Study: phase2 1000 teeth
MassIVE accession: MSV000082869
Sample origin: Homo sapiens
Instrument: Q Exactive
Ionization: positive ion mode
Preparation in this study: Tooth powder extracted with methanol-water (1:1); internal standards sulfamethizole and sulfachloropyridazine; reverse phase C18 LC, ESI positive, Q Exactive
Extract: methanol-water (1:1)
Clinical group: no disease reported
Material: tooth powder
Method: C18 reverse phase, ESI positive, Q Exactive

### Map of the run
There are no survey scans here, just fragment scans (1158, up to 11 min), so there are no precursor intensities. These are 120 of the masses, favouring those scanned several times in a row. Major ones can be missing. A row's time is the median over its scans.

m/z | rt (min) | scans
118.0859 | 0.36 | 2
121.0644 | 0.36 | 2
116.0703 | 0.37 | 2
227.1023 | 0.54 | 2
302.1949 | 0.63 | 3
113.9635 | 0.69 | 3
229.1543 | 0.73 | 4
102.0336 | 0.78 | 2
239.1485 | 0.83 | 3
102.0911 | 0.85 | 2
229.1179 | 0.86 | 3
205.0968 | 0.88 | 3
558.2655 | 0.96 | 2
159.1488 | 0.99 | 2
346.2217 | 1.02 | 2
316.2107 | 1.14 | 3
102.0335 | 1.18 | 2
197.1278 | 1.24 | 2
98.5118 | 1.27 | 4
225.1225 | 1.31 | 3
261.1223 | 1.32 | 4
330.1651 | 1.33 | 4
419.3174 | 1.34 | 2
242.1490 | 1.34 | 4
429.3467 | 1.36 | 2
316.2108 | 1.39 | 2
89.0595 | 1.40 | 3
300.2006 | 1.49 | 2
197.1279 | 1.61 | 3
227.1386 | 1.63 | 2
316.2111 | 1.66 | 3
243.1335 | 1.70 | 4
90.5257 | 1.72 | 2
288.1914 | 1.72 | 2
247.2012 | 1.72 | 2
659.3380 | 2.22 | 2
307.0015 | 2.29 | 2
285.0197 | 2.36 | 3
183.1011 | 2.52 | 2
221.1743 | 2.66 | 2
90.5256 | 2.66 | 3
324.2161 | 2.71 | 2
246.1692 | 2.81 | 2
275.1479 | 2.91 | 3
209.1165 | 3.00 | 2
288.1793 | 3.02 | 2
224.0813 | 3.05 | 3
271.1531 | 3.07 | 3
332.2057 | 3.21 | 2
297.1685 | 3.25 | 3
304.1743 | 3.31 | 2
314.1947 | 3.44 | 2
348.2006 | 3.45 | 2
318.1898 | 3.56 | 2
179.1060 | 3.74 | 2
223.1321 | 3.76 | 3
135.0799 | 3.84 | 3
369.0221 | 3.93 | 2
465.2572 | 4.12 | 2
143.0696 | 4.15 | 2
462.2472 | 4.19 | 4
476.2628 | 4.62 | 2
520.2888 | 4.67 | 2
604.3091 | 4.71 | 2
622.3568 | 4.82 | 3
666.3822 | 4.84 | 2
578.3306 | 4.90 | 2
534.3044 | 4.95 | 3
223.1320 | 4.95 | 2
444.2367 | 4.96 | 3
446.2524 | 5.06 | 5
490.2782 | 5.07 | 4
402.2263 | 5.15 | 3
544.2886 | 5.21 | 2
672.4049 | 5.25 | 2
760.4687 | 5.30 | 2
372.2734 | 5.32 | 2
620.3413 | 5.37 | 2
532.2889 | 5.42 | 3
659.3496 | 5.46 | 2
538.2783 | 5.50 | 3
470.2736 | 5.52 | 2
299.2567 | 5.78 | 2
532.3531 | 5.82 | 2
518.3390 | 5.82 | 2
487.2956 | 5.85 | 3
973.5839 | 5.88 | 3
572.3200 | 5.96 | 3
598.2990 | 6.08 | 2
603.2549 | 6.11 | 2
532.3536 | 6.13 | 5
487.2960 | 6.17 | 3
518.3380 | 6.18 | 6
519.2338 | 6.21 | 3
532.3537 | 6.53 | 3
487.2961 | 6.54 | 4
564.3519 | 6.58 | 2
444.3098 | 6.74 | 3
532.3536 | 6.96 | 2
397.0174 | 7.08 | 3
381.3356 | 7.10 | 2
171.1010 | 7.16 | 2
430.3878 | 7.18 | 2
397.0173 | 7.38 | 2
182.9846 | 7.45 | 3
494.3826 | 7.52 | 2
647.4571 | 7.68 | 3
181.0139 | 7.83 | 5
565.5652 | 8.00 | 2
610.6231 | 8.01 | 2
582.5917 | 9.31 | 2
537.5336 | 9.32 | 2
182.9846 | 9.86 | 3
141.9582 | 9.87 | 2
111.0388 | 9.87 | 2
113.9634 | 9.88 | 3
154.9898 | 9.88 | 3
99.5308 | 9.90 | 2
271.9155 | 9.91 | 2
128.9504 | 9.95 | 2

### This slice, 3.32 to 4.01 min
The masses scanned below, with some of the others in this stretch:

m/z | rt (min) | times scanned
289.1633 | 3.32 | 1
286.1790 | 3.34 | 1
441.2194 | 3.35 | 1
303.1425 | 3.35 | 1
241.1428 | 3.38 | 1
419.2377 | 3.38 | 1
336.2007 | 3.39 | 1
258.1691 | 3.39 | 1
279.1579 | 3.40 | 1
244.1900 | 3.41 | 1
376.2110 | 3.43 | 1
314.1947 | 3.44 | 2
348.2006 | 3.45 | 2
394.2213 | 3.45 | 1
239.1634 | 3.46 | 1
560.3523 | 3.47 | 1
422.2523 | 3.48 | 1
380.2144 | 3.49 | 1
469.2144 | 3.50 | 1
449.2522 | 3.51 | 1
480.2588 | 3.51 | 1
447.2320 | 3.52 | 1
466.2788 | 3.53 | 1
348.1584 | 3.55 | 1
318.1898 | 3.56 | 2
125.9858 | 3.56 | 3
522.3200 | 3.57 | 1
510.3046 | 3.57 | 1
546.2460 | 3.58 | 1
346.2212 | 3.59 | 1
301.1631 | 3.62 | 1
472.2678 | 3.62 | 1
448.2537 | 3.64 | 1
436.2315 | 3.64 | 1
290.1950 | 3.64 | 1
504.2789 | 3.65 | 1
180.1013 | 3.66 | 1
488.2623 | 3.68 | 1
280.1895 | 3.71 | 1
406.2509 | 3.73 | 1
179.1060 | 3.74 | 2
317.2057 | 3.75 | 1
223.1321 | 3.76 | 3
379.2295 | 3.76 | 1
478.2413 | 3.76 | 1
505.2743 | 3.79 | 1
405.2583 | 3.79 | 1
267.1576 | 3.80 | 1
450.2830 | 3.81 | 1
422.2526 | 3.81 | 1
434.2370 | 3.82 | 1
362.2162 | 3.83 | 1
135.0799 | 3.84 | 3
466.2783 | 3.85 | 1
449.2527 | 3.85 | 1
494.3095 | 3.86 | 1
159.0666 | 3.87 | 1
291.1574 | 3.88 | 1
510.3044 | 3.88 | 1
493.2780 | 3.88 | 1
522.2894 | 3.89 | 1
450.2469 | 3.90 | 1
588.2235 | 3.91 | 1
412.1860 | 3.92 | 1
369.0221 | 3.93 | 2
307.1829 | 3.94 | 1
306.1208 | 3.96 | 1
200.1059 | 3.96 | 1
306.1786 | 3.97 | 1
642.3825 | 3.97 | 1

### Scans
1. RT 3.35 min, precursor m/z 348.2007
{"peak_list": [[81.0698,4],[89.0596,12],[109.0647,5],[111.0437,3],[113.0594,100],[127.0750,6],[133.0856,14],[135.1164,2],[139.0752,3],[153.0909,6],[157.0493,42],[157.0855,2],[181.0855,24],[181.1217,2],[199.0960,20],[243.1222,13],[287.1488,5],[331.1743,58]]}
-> Ion C16H30NO7+, likely [M+NH4]+ of C16H26O7; structure open. (p = 0.95).
Annotated peaks:
  81.0698 C6H9+
  89.0596 C4H9O2+
  109.0647 C7H9O+
  113.0594 C6H9O2+
  127.0750 C7H11O2+
  133.0856 C6H13O3+
  153.0909 C9H13O2+
  157.0493 C7H9O4+
  181.0855 C10H13O3+
  199.0960 C10H15O4+
  243.1222 C12H19O5+
  287.1488 C14H23O6+ loss of C2H7NO
  331.1743 C16H27O7+ loss of NH3

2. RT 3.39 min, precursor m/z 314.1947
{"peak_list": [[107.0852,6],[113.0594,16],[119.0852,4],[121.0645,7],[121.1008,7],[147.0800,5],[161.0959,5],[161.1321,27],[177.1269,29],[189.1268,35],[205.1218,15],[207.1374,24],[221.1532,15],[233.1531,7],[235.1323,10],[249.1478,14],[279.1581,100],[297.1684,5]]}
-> Ion formula C16H28NO5+; adduct and structure open. (p = 0.99).
Annotated peaks:
  107.0852 C8H11+
  113.0594 C6H9O2+
  121.0645 C8H9O+
  121.1008 C9H13+
  147.0800 C10H11O+
  161.0959 C11H13O+
  161.1321 C12H17+
  177.1269 C12H17O+
  189.1268 C13H17O+
  205.1218 C13H17O2+
  207.1374 C13H19O2+
  221.1532 C14H21O2+ loss of C2H7NO3
  233.1531 C15H21O2+
  235.1323 C14H19O3+
  249.1478 C15H21O3+
  279.1581 C16H23O4+ loss of H2O + NH3
  297.1684 C16H25O5+ loss of NH3

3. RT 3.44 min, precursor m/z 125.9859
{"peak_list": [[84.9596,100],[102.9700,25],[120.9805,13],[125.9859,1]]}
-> Likely calcium adduct ion: CaC3H4NO2+. (p = 0.65)

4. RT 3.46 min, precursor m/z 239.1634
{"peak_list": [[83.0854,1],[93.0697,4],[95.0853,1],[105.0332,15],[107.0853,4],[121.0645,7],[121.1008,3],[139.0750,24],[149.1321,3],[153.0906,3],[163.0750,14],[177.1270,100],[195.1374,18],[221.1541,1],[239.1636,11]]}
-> Ion formula C14H23O3+; adduct and structure open. (p = 0.99).
Annotated peaks:
  105.0332 C7H5O+
  121.0645 C8H9O+
  139.0750 C8H11O2+
  177.1270 C12H17O+ loss of C2H6O2
  195.1374 C12H19O2+ loss of C2H4O
  239.1636 precursor

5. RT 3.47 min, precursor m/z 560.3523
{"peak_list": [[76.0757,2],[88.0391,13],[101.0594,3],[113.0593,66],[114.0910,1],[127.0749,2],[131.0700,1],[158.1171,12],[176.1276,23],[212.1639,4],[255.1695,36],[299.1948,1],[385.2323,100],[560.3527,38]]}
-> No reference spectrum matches. Ranked ion formulas (unconfirmed): C27H50N3O9+ 0.13. Small ions: 158.1171 C8H16NO2+, 113.0593 C6H9O2+, 88.0391 C3H6NO2+.

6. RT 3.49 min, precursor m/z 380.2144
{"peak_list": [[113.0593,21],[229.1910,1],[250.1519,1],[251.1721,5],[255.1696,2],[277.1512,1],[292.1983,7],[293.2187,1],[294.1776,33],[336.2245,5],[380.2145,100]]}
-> Tentative composition C17H31N3NaO5+. (p = 0.68).
Annotated peaks:
  113.0593 C6H9O2+
  251.1721 C12H24N2NaO2+
  255.1696 C13H23N2O3+
  292.1983 C14H27N3NaO2+ loss of C3H4O3
  294.1776 C13H25N3NaO3+ loss of C4H6O2
  336.2245 C16H31N3NaO3+ loss of CO2
  380.2145 precursor

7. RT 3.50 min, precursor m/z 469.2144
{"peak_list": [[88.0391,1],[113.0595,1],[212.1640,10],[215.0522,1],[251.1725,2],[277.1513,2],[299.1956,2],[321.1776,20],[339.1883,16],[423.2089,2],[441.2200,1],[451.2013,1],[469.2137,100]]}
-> Ion C20H34N2NaO9+, likely [M+Na]+ of C20H34N2O9; structure open. (p = 0.87). Class: Carboxylic acids and derivatives.
Annotated peaks:
  88.0391 C3H6NO2+
  212.1640 C12H22NO2+
  251.1725 C12H24N2NaO2+
  277.1513 C13H22N2NaO3+
  299.1956 C15H27N2O4+
  321.1776 C15H26N2NaO4+
  339.1883 C15H28N2NaO5+
  423.2089 C19H32N2NaO7+ loss of CH2O2
  441.2200 C19H34N2NaO8+ loss of CO
  469.2137 precursor

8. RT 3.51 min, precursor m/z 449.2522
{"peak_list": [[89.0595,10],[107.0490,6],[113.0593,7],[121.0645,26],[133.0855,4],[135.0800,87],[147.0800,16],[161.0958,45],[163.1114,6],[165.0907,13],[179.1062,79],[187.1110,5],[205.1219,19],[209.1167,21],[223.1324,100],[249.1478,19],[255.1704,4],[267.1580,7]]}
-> Ion C25H37O7+, likely [M+H]+ of C25H36O7; structure open. (p = 0.94).
Chance of each structure for C25H36O7 [M+H]+:
  CC(C)(c1ccc(OCCOCCO)cc1)c1ccc(OCCOCCOCCO)cc1 (in silico) (14%)
  CC(C)(c1ccc(OCCOCCO)cc1)c1ccc(OCCOCCO)c(CCO)c1 (7%)
  CC(C)(c1ccc(OCCO)cc1)c1ccc(OCCOCCOCCOCCO)cc1 (in silico) (5%)
  other (74%)
Annotated peaks:
  107.0490 C7H7O+
  113.0593 C6H9O2+
  121.0645 C8H9O+
  135.0800 C9H11O+
  147.0800 C10H11O+
  161.0958 C11H13O+
  163.1114 C11H15O+
  165.0907 C10H13O2+
  179.1062 C11H15O2+
  187.1110 C13H15O+
  205.1219 C13H17O2+
  209.1167 C12H17O3+
  223.1324 C13H19O3+
  249.1478 C15H21O3+
  267.1580 C15H23O4+

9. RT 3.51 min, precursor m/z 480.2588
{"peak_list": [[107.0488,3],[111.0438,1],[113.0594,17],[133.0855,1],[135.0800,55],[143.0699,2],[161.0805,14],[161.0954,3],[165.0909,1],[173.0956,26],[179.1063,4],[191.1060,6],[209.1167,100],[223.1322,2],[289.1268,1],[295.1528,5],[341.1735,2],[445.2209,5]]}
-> Ion C25H38NO8+, likely [M+NH4]+ of C25H34O8; structure open. (p = 0.99). Class: Benzene and substituted derivatives.
Annotated peaks:
  113.0594 C6H9O2+
  135.0800 C9H11O+
  161.0805 C7H13O4+
  173.0956 C12H13O+
  191.1060 C12H15O2+
  209.1167 C12H17O3+
  295.1528 C16H23O5+
  445.2209 C25H33O7+ loss of H2O + NH3

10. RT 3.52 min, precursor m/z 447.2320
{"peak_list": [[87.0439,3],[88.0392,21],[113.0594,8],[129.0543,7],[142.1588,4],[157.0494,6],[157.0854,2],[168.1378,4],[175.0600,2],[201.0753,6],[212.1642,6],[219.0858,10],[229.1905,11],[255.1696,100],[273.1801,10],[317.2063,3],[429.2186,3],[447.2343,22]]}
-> Appears at about the same time as scan 7, and the two masses fit one molecule, C20H34N2O9, as [M+Na]+ there and [M+H]+ here. So this ion is probably C20H35N2O9+.
Annotated peaks:
  88.0392 C3H6NO2+
  113.0594 C6H9O2+
  129.0543 C6H9O3+
  157.0494 C7H9O4+
  168.1378 C10H18NO+
  201.0753 C9H13O5+
  212.1642 C12H22NO2+
  219.0858 C9H15O6+
  229.1905 C12H25N2O2+
  255.1696 C13H23N2O3+
  273.1801 C13H25N2O4+
  447.2343 precursor

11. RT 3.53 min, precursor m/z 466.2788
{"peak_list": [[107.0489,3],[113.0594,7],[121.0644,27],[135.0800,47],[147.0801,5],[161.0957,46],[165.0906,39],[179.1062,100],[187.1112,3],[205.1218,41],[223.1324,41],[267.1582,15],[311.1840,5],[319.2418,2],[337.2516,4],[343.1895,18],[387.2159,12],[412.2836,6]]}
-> Appears at about the same time as scan 8, and together they fit one molecule, C25H36O7, as [M+H]+ there and [M+NH4]+ here. Tentatively CC(C)(c1ccc(OCCOCCO)cc1)c1ccc(OCCOCCO)c(CCO)c1 or a related isomer (C25H36O7, [M+NH4]+). (p = 0.51).
Annotated peaks:
  113.0594 C6H9O2+
  121.0644 C8H9O+
  135.0800 C9H11O+
  147.0801 C10H11O+
  161.0957 C11H13O+
  165.0906 C10H13O2+
  179.1062 C11H15O2+
  205.1218 C13H17O2+
  223.1324 C13H19O3+
  267.1582 C15H23O4+
  311.1840 C17H27O5+
  337.2516 C24H33O+
  387.2159 C23H31O5+

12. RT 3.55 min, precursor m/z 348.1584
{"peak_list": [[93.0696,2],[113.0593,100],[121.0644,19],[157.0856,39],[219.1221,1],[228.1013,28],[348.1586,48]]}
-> Tentative composition C22H22NO3+. (p = 0.51).
Annotated peaks:
  113.0593 C6H9O2+
  121.0644 C8H9O+
  157.0856 C8H13O3+
  228.1013 C14H14NO2+
  348.1586 precursor

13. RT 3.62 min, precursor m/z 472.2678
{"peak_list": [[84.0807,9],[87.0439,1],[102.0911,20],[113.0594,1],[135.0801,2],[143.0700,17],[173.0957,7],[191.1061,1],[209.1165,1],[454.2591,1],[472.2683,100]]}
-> Ion formula C27H38NO6+; adduct and structure open. (p = 1.00).
Annotated peaks:
  84.0807 C5H10N+
  102.0911 C5H12NO+
  113.0594 C6H9O2+
  135.0801 C9H11O+
  143.0700 C7H11O3+
  173.0957 C12H13O+
  454.2591 C27H36NO5+ loss of H2O
  472.2683 precursor

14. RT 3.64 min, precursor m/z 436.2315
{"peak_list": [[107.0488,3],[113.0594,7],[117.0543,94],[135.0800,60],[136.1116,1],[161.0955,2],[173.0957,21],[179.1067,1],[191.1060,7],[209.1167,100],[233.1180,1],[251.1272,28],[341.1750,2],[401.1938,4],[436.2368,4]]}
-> Ion C23H34NO7+, likely [M+NH4]+ of C23H30O7; structure open. (p = 1.00).
Chance of each structure for C23H30O7 [M+NH4]+:
  CC(=O)OCC(O)COc1ccc(C(C)(C)c2ccc(OCC(O)CO)cc2)cc1 (in silico) (20%)
  CC(=O)OC(CO)COc1ccc(C(C)(C)c2ccc(OCC(O)CO)cc2)cc1 (in silico) (4%)
  other (76%)
Annotated peaks:
  113.0594 C6H9O2+
  117.0543 C5H9O3+
  135.0800 C9H11O+
  173.0957 C12H13O+
  191.1060 C12H15O2+
  209.1167 C12H17O3+
  251.1272 C14H19O4+
  401.1938 C23H29O6+ loss of H2O + NH3
  436.2368 precursor

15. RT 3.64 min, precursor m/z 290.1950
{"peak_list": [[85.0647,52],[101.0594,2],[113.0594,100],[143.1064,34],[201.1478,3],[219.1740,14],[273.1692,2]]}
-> Tentative composition C14H28NO5+. (p = 0.86).
Annotated peaks:
  85.0647 C5H9O+
  113.0594 C6H9O2+
  143.1064 C8H15O2+

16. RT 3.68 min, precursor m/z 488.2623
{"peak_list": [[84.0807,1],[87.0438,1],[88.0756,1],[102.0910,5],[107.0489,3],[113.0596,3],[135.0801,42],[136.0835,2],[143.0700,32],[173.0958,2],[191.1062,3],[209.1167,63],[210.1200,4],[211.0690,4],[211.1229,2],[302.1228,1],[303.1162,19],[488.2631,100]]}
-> Tentative composition C27H38NO7+. A better scan would help confirm this. (p = 0.79).
Annotated peaks:
  102.0910 C5H12NO+
  107.0489 C7H7O+
  113.0596 C6H9O2+
  135.0801 C9H11O+
  143.0700 C7H11O3+
  191.1062 C12H15O2+
  209.1167 C12H17O3+
  488.2631 precursor

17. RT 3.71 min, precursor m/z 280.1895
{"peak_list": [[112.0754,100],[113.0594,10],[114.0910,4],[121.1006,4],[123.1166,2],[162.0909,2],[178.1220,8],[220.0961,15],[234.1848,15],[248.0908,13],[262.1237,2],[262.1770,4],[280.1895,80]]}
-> Ion formula C16H26NO3+; adduct and structure open. (p = 0.99).
Annotated peaks:
  112.0754 C6H10NO+
  113.0594 C6H9O2+
  178.1220 C11H16NO+
  234.1848 C15H24NO+ loss of CH2O2
  280.1895 precursor

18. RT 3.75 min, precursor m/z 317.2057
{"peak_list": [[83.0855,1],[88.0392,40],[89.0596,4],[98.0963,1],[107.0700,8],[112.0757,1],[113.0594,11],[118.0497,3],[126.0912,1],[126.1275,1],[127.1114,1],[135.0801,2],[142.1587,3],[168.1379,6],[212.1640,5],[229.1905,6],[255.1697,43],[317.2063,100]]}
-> Ion C15H29N2O5+, likely [M+H]+ of C15H28N2O5; structure open. A better scan would help confirm this. (p = 0.71).
Annotated peaks:
  88.0392 C3H6NO2+
  89.0596 C4H9O2+
  107.0700 C4H11O3+
  113.0594 C6H9O2+
  118.0497 C4H8NO3+
  135.0801 C9H11O+
  142.1587 C9H20N+
  168.1379 C10H18NO+
  212.1640 C12H22NO2+
  229.1905 C12H25N2O2+ loss of C3H4O3
  255.1697 C13H23N2O3+ loss of C2H6O2
  317.2063 precursor

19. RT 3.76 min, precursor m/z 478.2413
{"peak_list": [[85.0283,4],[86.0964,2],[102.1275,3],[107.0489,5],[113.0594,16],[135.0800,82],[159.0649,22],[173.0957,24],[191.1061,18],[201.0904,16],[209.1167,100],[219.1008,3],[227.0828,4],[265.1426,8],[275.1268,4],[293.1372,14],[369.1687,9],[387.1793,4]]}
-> Ion C25H36NO8+, likely [M+NH4]+ of C25H32O8; structure open. (p = 1.00). Class: Benzene and substituted derivatives.
Annotated peaks:
  107.0489 C7H7O+
  113.0594 C6H9O2+
  135.0800 C9H11O+
  159.0649 C7H11O4+
  173.0957 C12H13O+
  191.1061 C12H15O2+
  201.0904 C13H13O2+
  209.1167 C12H17O3+
  265.1426 C15H21O4+
  293.1372 C16H21O5+
  369.1687 C22H25O5+

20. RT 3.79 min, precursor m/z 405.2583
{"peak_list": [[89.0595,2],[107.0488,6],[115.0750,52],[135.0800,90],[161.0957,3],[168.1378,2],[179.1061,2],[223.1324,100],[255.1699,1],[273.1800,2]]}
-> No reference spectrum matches. No formula scored well. Small ions: 135.0800 C9H11O+, 115.0750 C6H11O2+, 107.0488 C7H7O+.

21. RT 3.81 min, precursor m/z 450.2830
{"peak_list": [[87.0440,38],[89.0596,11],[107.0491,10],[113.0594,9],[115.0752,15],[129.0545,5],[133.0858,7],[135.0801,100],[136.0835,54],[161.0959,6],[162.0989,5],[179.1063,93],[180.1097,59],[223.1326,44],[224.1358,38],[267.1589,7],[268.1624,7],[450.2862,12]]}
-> Ion C25H40NO6+, likely [M+NH4]+ of C25H36O6; structure open. (p = 0.92).
Annotated peaks:
  87.0440 C4H7O2+
  107.0491 C7H7O+
  113.0594 C6H9O2+
  115.0752 C6H11O2+
  129.0545 C6H9O3+
  135.0801 C9H11O+
  161.0959 C11H13O+
  179.1063 C11H15O2+
  223.1326 C13H19O3+
  267.1589 C15H23O4+
  450.2862 precursor

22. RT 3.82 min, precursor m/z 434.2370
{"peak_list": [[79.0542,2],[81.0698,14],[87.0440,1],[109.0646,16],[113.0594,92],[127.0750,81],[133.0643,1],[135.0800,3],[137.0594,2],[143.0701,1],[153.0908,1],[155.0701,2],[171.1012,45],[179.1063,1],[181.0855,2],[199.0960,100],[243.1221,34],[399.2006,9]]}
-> Ion C20H36NO9+, likely [M+NH4]+ of C20H32O9; structure open. (p = 0.93).
Annotated peaks:
  81.0698 C6H9+
  109.0646 C7H9O+
  113.0594 C6H9O2+
  127.0750 C7H11O2+
  171.1012 C9H15O3+
  199.0960 C10H15O4+
  243.1221 C12H19O5+
  399.2006 C20H31O8+ loss of H2O + NH3

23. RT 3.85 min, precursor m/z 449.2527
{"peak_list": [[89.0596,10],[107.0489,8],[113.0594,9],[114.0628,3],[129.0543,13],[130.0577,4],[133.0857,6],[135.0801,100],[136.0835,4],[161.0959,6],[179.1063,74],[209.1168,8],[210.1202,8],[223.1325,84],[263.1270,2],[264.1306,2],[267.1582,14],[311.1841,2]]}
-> Ion C25H37O7+, likely [M+H]+ of C25H36O7; structure open. (p = 0.97).
Chance of each structure for C25H36O7 [M+H]+:
  CC(C)(c1ccc(OCCOCCO)cc1)c1ccc(OCCOCCOCCO)cc1 (in silico) (14%)
  CC(C)(c1ccc(OCCOCCO)cc1)c1ccc(OCCOCCO)c(CCO)c1 (7%)
  CC(C)(c1ccc(OCCO)cc1)c1ccc(OCCOCCOCCOCCO)cc1 (in silico) (5%)
  other (74%)
Annotated peaks:
  107.0489 C7H7O+
  113.0594 C6H9O2+
  129.0543 C6H9O3+
  135.0801 C9H11O+
  161.0959 C11H13O+
  179.1063 C11H15O2+
  209.1168 C12H17O3+
  223.1325 C13H19O3+
  267.1582 C15H23O4+

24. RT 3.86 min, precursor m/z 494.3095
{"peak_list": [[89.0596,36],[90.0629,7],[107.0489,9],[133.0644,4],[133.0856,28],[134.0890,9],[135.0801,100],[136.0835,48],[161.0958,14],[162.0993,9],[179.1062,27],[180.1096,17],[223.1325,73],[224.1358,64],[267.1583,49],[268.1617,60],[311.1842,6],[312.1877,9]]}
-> Ion C27H44NO7+, likely [M+NH4]+ of C27H40O7; structure open. (p = 0.95).
Annotated peaks:
  107.0489 C7H7O+
  133.0644 C9H9O+
  135.0801 C9H11O+
  161.0958 C11H13O+
  179.1062 C11H15O2+
  223.1325 C13H19O3+
  267.1583 C15H23O4+
  311.1842 C17H27O5+

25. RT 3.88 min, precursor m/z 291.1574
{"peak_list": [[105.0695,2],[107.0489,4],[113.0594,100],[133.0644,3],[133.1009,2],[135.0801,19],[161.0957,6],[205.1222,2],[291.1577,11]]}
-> Tentative composition C15H24NaO4+. Another ion of the same compound would help confirm this. (p = 0.88).
Annotated peaks:
  113.0594 C6H9O2+
  135.0801 C9H11O+
  161.0957 C11H13O+
  291.1577 precursor

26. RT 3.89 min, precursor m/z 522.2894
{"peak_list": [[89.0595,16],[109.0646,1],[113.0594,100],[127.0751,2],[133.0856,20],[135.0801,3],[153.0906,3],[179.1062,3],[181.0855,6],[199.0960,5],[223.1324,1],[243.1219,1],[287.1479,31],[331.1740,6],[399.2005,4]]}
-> Ion C24H44NO11+, likely [M+NH4]+ of C24H40O11; structure open. (p = 0.87).
Annotated peaks:
  89.0595 C4H9O2+
  113.0594 C6H9O2+
  133.0856 C6H13O3+
  181.0855 C10H13O3+
  199.0960 C10H15O4+
  287.1479 C14H23O6+
  331.1740 C16H27O7+

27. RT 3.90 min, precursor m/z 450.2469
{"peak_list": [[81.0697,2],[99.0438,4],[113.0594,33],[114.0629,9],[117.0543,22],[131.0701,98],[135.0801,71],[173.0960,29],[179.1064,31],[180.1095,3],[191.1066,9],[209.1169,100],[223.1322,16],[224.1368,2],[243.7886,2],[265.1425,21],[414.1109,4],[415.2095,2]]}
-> Ion C24H36NO7+, likely [M+NH4]+ of C24H32O7; structure open. (p = 0.95). Class: Benzene and substituted derivatives.
Chance of each structure for C24H32O7 [M+NH4]+:
  CCC(=O)OCC(O)COc1ccc(C(C)(C)c2ccc(OCC(O)CO)cc2)cc1 (in silico) (16%)
  CC(C)(c1ccc(OCC(O)COCC(O)CO)cc1)c1ccc(OCC2CO2)cc1 (5%)
  other (79%)
Annotated peaks:
  99.0438 C5H7O2+
  113.0594 C6H9O2+
  117.0543 C5H9O3+
  131.0701 C6H11O3+
  135.0801 C9H11O+
  173.0960 C12H13O+
  179.1064 C11H15O2+
  191.1066 C12H15O2+
  209.1169 C12H17O3+
  223.1322 C13H19O3+
  265.1425 C15H21O4+

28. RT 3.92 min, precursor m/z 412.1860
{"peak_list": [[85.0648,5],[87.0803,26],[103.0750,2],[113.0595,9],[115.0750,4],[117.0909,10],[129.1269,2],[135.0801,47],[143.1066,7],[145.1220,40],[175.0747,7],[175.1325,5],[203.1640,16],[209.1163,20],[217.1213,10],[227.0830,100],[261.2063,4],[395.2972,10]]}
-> Best structure, with high confidence: CC(C)(c1ccc(OCC(O)CO)cc1)c1ccc(OCC(O)CCl)cc1 (C21H27ClO5, [M+NH4]+). (p = 0.95).
Chance of each structure for C21H27ClO5 [M+NH4]+:
  CC(C)(c1ccc(OCC(O)CO)cc1)c1ccc(OCC(O)CCl)cc1 (95%)
  other (5%)
Annotated peaks:
  85.0648 C5H9O+
  87.0803 C5H11O+
  113.0595 C6H9O2+
  115.0750 C6H11O2+
  117.0909 C6H13O2+
  135.0801 C9H11O+
  143.1066 C8H15O2+
  145.1220 C8H17O2+
  175.0747 C11H11O2+
  175.1325 C9H19O3+
  203.1640 C11H23O3+
  209.1163 C12H17O3+ (piece *C(C)(C)c1ccc(OCC(O)CO)cc1)
  217.1213 C14H17O2+
  227.0830 C12H16ClO2+ (piece *C(C)(C)c1ccc(OCC(O)CCl)cc1)

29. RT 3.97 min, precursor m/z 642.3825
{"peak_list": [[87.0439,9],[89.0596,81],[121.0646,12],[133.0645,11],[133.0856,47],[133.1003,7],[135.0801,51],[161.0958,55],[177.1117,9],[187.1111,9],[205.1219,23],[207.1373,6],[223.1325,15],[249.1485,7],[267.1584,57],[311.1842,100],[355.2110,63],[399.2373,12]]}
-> Ion C33H56NO11+, likely [M+NH4]+ of C33H52O11; structure open. (p = 0.94).
Chance of each structure for C33H52O11 [M+NH4]+:
  CC(C)(c1ccc(OCCOCCOCCOCCO)cc1)c1ccc(OCCOCCOCCOCCOCCO)cc1 (in silico) (19%)
  other (81%)
Annotated peaks:
  87.0439 C4H7O2+
  89.0596 C4H9O2+
  121.0646 C8H9O+
  133.0645 C9H9O+
  133.0856 C6H13O3+
  133.1003 C10H13+
  135.0801 C9H11O+
  161.0958 C11H13O+
  177.1117 C8H17O4+
  187.1111 C13H15O+
  205.1219 C13H17O2+
  207.1373 C13H19O2+
  223.1325 C13H19O3+
  249.1485 C15H21O3+
  267.1584 C15H23O4+
  311.1842 C17H27O5+
  355.2110 C19H31O6+
  399.2373 C21H35O7+

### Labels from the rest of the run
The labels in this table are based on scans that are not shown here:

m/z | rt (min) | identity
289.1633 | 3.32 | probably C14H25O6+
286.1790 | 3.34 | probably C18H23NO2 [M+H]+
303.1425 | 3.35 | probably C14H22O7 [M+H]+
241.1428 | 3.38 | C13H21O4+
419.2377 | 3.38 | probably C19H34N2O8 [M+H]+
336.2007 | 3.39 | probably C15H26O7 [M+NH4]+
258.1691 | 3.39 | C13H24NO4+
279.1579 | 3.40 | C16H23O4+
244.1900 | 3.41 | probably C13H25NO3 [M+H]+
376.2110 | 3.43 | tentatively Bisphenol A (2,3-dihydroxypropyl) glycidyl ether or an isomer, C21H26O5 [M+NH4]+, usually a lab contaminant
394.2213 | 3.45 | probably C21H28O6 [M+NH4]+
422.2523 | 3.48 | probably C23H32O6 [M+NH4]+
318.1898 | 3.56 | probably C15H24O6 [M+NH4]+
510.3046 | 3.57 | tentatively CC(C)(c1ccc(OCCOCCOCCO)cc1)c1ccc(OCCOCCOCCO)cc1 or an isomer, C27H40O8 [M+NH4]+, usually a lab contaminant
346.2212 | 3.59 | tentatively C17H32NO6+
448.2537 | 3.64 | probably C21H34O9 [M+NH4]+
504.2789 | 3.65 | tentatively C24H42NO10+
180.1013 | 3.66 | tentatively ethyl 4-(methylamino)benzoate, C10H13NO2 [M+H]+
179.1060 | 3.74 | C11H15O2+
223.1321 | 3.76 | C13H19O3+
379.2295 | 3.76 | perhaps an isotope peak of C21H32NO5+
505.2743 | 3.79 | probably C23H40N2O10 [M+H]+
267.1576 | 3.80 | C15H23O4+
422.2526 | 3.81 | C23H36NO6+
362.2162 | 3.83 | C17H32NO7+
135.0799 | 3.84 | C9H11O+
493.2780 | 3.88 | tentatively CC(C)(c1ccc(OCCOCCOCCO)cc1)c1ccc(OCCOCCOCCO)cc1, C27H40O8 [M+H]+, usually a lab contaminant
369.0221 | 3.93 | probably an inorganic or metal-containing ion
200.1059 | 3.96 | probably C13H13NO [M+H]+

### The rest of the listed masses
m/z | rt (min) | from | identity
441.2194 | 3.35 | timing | probably [M+Na]+ of the molecule that gives 419.2377 (C19H34N2O8)
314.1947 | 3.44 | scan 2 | C16H28NO5+
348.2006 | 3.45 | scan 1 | probably C16H26O7 [M+NH4]+
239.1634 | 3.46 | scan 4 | C14H23O3+
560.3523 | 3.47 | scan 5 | no label
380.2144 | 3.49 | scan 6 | tentatively C17H31N3NaO5+
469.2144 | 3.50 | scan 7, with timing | probably [M+Na]+ of the molecule that gives 447.2320 (C20H34N2O9)
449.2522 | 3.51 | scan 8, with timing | probably [M+H]+ of the molecule that gives 466.2788 (C25H36O7)
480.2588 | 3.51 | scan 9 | probably C25H34O8 [M+NH4]+
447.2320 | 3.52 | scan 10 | probably C20H34N2O9 [M+H]+
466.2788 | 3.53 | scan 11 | tentatively CC(C)(c1ccc(OCCOCCO)cc1)c1ccc(OCCOCCO)c(CCO)c1 or an isomer, C25H36O7 [M+NH4]+
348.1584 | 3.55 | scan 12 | tentatively C22H22NO3+
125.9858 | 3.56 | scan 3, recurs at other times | probably a calcium adduct ion (perhaps background, or a peak's tail)
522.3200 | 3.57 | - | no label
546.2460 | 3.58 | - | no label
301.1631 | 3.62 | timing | probably [M+H]+ of the molecule that gives 318.1898 (C15H24O6)
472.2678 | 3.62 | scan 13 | C27H38NO6+
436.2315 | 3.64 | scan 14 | probably C23H30O7 [M+NH4]+
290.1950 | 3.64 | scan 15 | tentatively C14H28NO5+
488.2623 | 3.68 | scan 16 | tentatively C27H38NO7+
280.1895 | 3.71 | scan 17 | C16H26NO3+
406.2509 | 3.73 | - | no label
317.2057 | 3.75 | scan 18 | probably C15H28N2O5 [M+H]+
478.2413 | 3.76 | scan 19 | probably C25H32O8 [M+NH4]+
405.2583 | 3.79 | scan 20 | no label
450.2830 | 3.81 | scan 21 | probably C25H36O6 [M+NH4]+
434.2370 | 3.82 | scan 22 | probably C20H32O9 [M+NH4]+
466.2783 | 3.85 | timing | probably [M+NH4]+ of the molecule that gives 449.2527 (C25H36O7)
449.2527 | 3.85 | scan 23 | probably C25H36O7 [M+H]+
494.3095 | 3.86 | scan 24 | probably C27H40O7 [M+NH4]+
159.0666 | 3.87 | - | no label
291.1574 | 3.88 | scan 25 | tentatively C15H24NaO4+
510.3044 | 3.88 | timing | probably [M+NH4]+ of the molecule that gives 493.2780 (C27H40O8), usually a lab contaminant
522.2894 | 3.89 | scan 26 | probably C24H40O11 [M+NH4]+
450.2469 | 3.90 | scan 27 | probably C24H32O7 [M+NH4]+
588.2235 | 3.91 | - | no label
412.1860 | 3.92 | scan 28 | CC(C)(c1ccc(OCC(O)CO)cc1)c1ccc(OCC(O)CCl)cc1, C21H27ClO5 [M+NH4]+
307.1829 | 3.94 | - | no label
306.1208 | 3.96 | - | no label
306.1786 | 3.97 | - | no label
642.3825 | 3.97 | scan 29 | probably C33H52O11 [M+NH4]+

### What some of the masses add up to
- At 3.38 min, 2 masses probably come from one molecule, C19H34N2O8: 419.2377 [M+H]+ and 441.2194 [M+Na]+.
- At 3.52 min, 2 masses probably come from one molecule, C20H34N2O9: 447.2320 [M+H]+ and 469.2144 [M+Na]+.
- At 3.53 min, 2 masses probably come from one molecule, tentatively CC(C)(c1ccc(OCCOCCO)cc1)c1ccc(OCCOCCO)c(CCO)c1 or an isomer (C25H36O7): 466.2788 [M+NH4]+ and 449.2522 [M+H]+.
- At 3.56 min, 2 masses probably come from one molecule, C15H24O6: 318.1898 [M+NH4]+ and 301.1631 [M+H]+.
- At 3.85 min, 2 masses probably come from one molecule, C25H36O7: 449.2527 [M+H]+ and 466.2783 [M+NH4]+.
- At 3.88 min, 2 masses probably come from one molecule, tentatively CC(C)(c1ccc(OCCOCCOCCO)cc1)c1ccc(OCCOCCOCCO)cc1 (C27H40O8), usually a lab contaminant: 493.2780 [M+H]+ and 510.3044 [M+NH4]+.